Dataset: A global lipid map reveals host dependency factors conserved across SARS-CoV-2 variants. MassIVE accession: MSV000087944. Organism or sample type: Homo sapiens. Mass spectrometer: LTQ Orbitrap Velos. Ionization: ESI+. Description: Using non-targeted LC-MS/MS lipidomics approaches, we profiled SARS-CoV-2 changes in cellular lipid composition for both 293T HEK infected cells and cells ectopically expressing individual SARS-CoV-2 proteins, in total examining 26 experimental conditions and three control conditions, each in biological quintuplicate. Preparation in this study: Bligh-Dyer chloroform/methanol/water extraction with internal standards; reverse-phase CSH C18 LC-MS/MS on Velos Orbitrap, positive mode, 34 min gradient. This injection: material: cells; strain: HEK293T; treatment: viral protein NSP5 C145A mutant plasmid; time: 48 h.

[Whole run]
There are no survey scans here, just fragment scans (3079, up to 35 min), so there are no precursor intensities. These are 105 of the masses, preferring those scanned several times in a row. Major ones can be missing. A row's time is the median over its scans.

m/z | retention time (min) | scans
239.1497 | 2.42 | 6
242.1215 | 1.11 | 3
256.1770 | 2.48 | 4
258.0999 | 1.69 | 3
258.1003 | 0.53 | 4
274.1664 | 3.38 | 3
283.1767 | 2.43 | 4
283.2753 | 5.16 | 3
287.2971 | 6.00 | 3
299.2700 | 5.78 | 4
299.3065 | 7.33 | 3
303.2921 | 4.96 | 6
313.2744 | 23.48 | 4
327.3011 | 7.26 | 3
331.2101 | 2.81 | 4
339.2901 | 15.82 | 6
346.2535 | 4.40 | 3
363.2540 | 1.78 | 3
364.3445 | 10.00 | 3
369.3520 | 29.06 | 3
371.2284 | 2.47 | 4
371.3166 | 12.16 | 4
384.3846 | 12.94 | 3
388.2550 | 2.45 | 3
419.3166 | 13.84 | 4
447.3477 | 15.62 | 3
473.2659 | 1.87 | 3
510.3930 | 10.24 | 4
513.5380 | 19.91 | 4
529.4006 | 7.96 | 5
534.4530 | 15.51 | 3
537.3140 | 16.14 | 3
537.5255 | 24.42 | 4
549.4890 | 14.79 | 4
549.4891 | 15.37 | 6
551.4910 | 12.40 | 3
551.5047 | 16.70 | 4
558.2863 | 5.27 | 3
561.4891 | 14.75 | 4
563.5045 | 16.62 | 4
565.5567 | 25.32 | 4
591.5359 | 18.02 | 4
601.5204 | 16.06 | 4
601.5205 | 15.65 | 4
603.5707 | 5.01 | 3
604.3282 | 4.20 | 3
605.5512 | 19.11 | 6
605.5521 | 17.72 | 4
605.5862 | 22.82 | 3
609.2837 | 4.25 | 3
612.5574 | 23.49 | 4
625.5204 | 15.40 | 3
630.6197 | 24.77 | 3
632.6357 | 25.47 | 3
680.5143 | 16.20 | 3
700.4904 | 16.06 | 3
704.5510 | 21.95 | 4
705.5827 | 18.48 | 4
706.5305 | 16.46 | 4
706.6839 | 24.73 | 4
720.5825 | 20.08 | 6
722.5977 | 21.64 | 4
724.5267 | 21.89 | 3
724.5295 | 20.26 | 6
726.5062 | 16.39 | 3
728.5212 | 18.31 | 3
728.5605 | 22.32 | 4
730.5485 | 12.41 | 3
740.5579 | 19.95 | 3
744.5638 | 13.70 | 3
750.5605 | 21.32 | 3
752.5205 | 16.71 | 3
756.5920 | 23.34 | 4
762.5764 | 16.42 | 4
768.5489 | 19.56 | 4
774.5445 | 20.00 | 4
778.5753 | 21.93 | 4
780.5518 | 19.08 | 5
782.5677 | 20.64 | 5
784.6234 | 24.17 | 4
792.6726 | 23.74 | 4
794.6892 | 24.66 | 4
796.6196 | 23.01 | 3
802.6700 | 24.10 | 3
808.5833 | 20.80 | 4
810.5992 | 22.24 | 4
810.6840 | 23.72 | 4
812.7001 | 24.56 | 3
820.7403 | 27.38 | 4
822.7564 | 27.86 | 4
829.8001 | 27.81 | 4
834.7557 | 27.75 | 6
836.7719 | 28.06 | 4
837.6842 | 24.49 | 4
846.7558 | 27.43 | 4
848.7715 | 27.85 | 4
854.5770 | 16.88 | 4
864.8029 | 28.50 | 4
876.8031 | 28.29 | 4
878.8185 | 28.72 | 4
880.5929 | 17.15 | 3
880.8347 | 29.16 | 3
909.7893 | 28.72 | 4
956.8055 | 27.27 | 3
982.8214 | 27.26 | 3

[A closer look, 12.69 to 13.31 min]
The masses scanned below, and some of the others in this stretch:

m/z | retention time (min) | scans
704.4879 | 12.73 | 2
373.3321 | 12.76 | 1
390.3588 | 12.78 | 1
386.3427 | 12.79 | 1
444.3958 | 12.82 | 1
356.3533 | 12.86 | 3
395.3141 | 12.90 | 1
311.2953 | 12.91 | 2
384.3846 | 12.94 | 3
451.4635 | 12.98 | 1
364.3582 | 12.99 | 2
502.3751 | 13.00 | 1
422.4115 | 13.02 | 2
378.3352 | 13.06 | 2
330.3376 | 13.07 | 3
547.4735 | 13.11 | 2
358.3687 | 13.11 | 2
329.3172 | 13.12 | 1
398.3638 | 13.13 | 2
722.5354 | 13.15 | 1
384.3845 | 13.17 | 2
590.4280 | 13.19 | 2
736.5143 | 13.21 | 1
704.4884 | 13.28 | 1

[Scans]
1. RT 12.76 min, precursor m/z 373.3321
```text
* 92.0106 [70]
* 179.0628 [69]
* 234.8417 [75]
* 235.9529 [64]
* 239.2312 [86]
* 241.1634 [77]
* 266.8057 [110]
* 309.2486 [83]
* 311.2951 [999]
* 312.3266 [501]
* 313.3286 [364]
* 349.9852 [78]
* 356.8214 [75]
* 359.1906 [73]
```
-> Ion C22H45O4+, likely [M+H]+ of C22H44O4; structure open.
Peak formulas, by exact mass:
- m/z 311.2951 C20H39O2+ (loss of C2H6O2)
Candidates for C22H44O4 [M+H]+, with the chance of each:
- 2-(2-hydroxyethoxy)ethyl octadecanoate, CCCCCCCCCCCCCCCCCC(=O)OCCOCCO, p=17%
- 2-(2-hydroxyethoxy)ethyl 16-methylheptadecanoate, CC(C)CCCCCCCCCCCCCCC(=O)OCCOCCO, p=3%
- none of these, p=80%

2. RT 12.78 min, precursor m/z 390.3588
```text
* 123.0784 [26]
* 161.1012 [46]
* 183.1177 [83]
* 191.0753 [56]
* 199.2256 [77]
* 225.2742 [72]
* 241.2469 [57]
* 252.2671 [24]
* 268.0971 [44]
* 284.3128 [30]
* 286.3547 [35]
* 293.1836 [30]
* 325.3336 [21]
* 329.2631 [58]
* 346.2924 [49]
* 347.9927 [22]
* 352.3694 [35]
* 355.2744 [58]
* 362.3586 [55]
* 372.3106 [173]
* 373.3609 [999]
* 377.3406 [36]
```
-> Ion formula probably C22H48NO4+. Another ion of the same compound would help confirm this. Some main peaks are unassigned, so the spectrum may be mixed.

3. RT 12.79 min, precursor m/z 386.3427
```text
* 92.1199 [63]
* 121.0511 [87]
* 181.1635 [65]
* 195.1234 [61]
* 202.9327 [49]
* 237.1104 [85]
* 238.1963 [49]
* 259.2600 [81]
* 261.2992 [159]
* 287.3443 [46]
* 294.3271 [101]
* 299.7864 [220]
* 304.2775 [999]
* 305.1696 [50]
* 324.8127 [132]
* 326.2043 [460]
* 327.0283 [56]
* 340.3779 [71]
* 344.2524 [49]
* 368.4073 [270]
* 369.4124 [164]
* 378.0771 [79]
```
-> Ion formula probably C26H44NO+. A better scan would help confirm this.

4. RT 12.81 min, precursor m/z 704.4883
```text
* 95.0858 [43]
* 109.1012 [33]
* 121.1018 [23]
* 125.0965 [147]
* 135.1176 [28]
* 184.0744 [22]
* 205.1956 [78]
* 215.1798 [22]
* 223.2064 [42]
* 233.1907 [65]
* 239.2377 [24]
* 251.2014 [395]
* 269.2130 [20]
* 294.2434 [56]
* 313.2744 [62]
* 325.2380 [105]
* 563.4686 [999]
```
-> Ion formula C37H71NO9P+; adduct and structure open.
Peak formulas, by exact mass:
- m/z 95.0858 C7H11+
- m/z 125.0965 C8H13O+
- m/z 205.1956 C15H25+
- m/z 223.2064 C15H27O+
- m/z 233.1907 C16H25O+
- m/z 251.2014 C16H27O2+
- m/z 294.2434 C18H32NO2+
- m/z 313.2744 C19H37O3+
- m/z 325.2380 C19H33O4+
- m/z 563.4686 C35H63O5+ (loss of C2H8NO4P)

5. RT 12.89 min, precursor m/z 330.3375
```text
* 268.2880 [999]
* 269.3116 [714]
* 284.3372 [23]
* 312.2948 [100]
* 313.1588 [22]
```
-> Ion formula probably C20H44NO2+. Some main peaks are unassigned, so the spectrum may be mixed.

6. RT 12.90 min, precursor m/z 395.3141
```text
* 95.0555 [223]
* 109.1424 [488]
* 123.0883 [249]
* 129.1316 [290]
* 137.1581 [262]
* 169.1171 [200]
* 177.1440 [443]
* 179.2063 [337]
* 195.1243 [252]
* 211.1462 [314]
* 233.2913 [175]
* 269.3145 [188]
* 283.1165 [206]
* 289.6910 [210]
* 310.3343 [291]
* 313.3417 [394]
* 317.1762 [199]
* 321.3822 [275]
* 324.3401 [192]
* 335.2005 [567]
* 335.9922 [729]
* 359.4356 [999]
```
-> Ion formula C22H44NaO4+; adduct and structure open. Another ion of the same compound would help confirm this. Some main peaks are unassigned, so the spectrum may be mixed.

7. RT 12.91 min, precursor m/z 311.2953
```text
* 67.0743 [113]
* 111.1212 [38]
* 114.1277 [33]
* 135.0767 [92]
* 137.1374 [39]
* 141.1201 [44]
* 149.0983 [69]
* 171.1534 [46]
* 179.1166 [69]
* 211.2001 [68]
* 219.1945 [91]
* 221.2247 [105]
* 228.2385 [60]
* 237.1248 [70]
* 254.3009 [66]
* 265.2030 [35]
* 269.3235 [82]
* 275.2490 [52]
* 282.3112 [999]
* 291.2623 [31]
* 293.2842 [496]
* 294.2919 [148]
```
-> Ion C20H39O2+, likely [M+H]+ of C20H38O2; structure open. Some main peaks are unassigned, so the spectrum may be mixed.

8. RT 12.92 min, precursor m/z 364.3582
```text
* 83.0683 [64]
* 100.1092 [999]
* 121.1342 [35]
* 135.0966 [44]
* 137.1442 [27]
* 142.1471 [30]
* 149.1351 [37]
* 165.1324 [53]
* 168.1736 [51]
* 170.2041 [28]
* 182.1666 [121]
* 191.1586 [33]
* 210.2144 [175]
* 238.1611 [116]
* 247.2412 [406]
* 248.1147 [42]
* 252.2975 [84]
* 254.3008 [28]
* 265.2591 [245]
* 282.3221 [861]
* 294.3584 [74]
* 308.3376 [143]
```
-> Ion formula probably C24H46NO+. A better scan would help confirm this. Some main peaks are unassigned, so the spectrum may be mixed.

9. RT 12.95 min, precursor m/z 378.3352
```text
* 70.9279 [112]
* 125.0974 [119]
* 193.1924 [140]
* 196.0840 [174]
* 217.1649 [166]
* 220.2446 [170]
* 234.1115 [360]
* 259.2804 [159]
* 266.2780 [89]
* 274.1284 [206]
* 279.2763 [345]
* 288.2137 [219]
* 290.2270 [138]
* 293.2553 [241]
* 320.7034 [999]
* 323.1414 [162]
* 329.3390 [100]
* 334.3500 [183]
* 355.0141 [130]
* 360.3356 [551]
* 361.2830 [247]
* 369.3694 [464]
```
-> Ion formula probably C22H45NNaO2+. Another ion of the same compound would help confirm this. Some main peaks are unassigned, so the spectrum may be mixed.

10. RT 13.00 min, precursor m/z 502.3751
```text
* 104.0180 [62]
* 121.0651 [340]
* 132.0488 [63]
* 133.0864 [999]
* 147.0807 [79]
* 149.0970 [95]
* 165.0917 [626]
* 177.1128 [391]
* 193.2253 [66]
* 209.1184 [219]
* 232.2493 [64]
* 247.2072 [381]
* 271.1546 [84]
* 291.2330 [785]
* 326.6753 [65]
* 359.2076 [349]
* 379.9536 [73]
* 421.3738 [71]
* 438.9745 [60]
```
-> Tentatively CCCCCCCCCc1ccc(OCCOCCOCCOCCOCCOCCO)cc1 or a related isomer (C27H48O7, [M+NH4]+). Likely class: Benzene and substituted derivatives.
Peak formulas, by exact mass:
- m/z 121.0651 C8H9O+
- m/z 147.0807 C10H11O+
- m/z 149.0970 C10H13O+
- m/z 165.0917 C10H13O2+
- m/z 209.1184 C12H17O3+
- m/z 247.2072 C17H27O+
- m/z 271.1546 C14H23O5+
- m/z 359.2076 C18H31O7+ (loss of C9H21N)
Candidates for C27H48O7 [M+NH4]+, with the chance of each:
- CCCCCCCCCc1ccc(OCCOCCOCCOCCOCCOCCO)cc1, p=37%
- CCCCCCC(C)(C)c1ccc(OCCOCCOCCOCCOCCOCCO)cc1, p=29%
- CCC(C)CCC(CC)c1ccc(OCCOCCOCCOCCOCCOCCO)cc1, p=4%
- none of these, p=30%

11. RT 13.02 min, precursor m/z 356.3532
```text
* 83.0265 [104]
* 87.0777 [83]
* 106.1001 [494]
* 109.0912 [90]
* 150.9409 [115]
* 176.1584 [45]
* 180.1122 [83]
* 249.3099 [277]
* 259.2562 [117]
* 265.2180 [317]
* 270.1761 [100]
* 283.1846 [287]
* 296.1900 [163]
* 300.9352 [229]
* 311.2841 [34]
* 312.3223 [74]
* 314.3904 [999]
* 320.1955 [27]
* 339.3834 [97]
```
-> Ion formula probably C22H46NO2+. Some main peaks are unassigned, so the spectrum may be mixed.

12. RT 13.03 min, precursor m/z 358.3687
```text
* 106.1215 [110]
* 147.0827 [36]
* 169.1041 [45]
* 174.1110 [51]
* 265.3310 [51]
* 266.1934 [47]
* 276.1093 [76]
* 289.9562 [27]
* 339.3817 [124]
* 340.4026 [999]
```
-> Ion formula probably C22H48NO2+.

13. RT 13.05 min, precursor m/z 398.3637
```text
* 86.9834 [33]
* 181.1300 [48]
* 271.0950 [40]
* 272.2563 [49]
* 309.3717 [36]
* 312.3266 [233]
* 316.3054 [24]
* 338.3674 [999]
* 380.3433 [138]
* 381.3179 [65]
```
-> Ion formula probably C24H48NO3+. A better scan would help confirm this. Some main peaks are unassigned, so the spectrum may be mixed.

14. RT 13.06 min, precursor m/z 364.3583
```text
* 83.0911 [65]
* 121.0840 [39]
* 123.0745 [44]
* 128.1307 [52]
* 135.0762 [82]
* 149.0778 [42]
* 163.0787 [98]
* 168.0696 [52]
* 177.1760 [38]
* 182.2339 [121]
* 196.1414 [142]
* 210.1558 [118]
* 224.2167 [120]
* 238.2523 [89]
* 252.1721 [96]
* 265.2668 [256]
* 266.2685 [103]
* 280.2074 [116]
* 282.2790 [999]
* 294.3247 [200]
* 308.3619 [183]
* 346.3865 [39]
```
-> Ion C24H46NO+, likely [M+H]+ of C24H45NO; structure open. Some main peaks are unassigned, so the spectrum may be mixed.

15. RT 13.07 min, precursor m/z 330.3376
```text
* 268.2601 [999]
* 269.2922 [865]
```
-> Ion formula probably C20H44NO2+. Some main peaks are unassigned, so the spectrum may be mixed.

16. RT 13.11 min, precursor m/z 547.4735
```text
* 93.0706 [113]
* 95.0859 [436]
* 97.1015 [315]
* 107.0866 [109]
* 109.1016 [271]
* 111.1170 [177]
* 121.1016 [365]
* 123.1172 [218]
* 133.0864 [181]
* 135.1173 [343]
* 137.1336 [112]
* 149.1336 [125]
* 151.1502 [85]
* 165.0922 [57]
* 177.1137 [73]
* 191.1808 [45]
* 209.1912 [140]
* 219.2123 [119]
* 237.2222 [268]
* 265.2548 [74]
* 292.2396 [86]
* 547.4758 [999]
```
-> Ion formula probably C35H63O4+.
Peak formulas, by exact mass:
- m/z 93.0706 C7H9+
- m/z 95.0859 C7H11+
- m/z 97.1015 C7H13+
- m/z 107.0866 C8H11+
- m/z 109.1016 C8H13+
- m/z 111.1170 C8H15+
- m/z 121.1016 C9H13+
- m/z 123.1172 C9H15+
- m/z 135.1173 C10H15+
- m/z 137.1336 C10H17+
- m/z 149.1336 C11H17+
- m/z 165.0922 C10H13O2+
- m/z 191.1808 C14H23+
- m/z 209.1912 C14H25O+
- m/z 237.2222 C16H29O+
- m/z 292.2396 C19H32O2+•
- m/z 547.4758 C35H63O4+ (precursor)

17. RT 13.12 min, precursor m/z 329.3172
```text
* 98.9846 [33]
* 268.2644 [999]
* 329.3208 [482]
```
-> Ion formula C19H41N2O2+; adduct and structure open.
Peak formulas, by exact mass:
- m/z 268.2644 C17H34NO+ (loss of C2H7NO)
- m/z 329.3208 C19H41N2O2+ (precursor)
Candidates for C19H40N2O2 [M+H]+, with the chance of each:
- N,N-dimethyl-3-(tetradecanoylamino)propan-1-amine oxide, CCCCCCCCCCCCCC(=O)NCCC[N+](C)(C)[O-], p=37%
- none of these, p=63%

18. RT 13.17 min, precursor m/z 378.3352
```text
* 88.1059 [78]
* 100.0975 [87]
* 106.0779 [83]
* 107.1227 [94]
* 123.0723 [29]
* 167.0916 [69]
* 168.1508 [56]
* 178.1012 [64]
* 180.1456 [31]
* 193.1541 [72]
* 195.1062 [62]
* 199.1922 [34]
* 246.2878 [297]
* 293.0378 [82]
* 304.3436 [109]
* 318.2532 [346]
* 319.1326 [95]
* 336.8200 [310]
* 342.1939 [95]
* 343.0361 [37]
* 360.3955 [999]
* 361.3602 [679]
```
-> Ion formula C22H45NNaO2+; adduct and structure open. Another ion of the same compound would help confirm this. Some main peaks are unassigned, so the spectrum may be mixed.

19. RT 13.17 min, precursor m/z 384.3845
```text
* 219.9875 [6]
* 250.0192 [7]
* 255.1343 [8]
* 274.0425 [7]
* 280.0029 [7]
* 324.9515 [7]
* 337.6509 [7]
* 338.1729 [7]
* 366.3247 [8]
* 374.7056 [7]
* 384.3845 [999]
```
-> Ion formula probably C24H50NO2+.

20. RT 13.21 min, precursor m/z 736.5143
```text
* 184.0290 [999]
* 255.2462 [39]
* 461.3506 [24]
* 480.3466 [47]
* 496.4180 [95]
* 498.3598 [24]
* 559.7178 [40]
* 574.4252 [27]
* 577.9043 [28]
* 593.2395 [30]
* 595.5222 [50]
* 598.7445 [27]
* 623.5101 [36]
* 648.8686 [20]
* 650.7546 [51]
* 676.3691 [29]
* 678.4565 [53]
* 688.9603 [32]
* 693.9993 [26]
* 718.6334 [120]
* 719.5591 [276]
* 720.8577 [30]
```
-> Ion formula probably C38H75NO10P+.
Peak formulas, by exact mass:
- m/z 184.0290 C8H9O3P+•
- m/z 480.3466 C24H51NO6P+
- m/z 595.5222 C37H72O3P+ (loss of CH3NO7)

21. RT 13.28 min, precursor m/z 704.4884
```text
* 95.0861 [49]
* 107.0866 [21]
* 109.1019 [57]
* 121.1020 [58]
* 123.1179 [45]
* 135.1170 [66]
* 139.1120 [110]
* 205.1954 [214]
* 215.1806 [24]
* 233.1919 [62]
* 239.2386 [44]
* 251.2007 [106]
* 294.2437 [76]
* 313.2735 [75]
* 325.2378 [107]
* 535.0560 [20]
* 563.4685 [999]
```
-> Ion formula C37H71NO9P+; adduct and structure open. Likely class: Glycerophospholipids.
Peak formulas, by exact mass:
- m/z 95.0861 C7H11+
- m/z 109.1019 C8H13+
- m/z 121.1020 C9H13+
- m/z 123.1179 C9H15+
- m/z 135.1170 C10H15+
- m/z 139.1120 C9H15O+
- m/z 205.1954 C15H25+
- m/z 239.2386 C16H31O+
- m/z 251.2007 C16H27O2+
- m/z 294.2437 C18H32NO2+
- m/z 313.2735 C19H37O3+
- m/z 325.2378 C19H33O4+
- m/z 563.4685 C35H63O5+ (loss of C2H8NO4P)

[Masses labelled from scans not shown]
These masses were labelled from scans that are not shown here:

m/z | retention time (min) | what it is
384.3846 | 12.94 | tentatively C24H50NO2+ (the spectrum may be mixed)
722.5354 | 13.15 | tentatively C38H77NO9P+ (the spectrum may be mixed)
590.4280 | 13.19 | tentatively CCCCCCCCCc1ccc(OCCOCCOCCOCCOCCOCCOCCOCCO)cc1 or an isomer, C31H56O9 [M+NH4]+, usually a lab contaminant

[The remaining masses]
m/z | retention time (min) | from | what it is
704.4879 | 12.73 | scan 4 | C37H71NO9P+
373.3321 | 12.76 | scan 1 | probably C22H44O4 [M+H]+
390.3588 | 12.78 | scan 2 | tentatively C22H48NO4+ (the spectrum may be mixed)
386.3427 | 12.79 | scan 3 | tentatively C26H44NO+
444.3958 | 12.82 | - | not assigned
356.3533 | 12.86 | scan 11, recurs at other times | tentatively C22H46NO2+ (the spectrum may be mixed) (perhaps background, or a peak's tail)
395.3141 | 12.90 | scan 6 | probably C22H44NaO4+ (the spectrum may be mixed)
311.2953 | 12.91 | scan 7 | probably C20H38O2 [M+H]+ (the spectrum may be mixed)
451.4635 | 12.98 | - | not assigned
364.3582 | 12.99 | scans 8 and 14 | probably C24H45NO [M+H]+ (the spectrum may be mixed)
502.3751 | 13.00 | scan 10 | tentatively CCCCCCCCCc1ccc(OCCOCCOCCOCCOCCOCCO)cc1 or an isomer, C27H48O7 [M+NH4]+, usually a lab contaminant
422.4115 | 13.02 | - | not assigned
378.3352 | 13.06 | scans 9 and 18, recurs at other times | tentatively C22H45NNaO2+ (the spectrum may be mixed) (perhaps background, or a peak's tail)
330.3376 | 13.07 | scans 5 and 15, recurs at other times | tentatively C20H44NO2+ (the spectrum may be mixed) (perhaps background, or a peak's tail)
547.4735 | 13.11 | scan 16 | tentatively C35H63O4+
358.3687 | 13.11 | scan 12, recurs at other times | tentatively C22H48NO2+ (perhaps background, or a peak's tail)
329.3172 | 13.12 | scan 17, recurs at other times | C19H41N2O2+ (perhaps background, or a peak's tail)
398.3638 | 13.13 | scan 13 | tentatively C24H48NO3+ (the spectrum may be mixed)
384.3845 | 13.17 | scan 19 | tentatively C24H50NO2+
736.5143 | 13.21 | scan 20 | tentatively C38H75NO10P+
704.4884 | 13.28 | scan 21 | C37H71NO9P+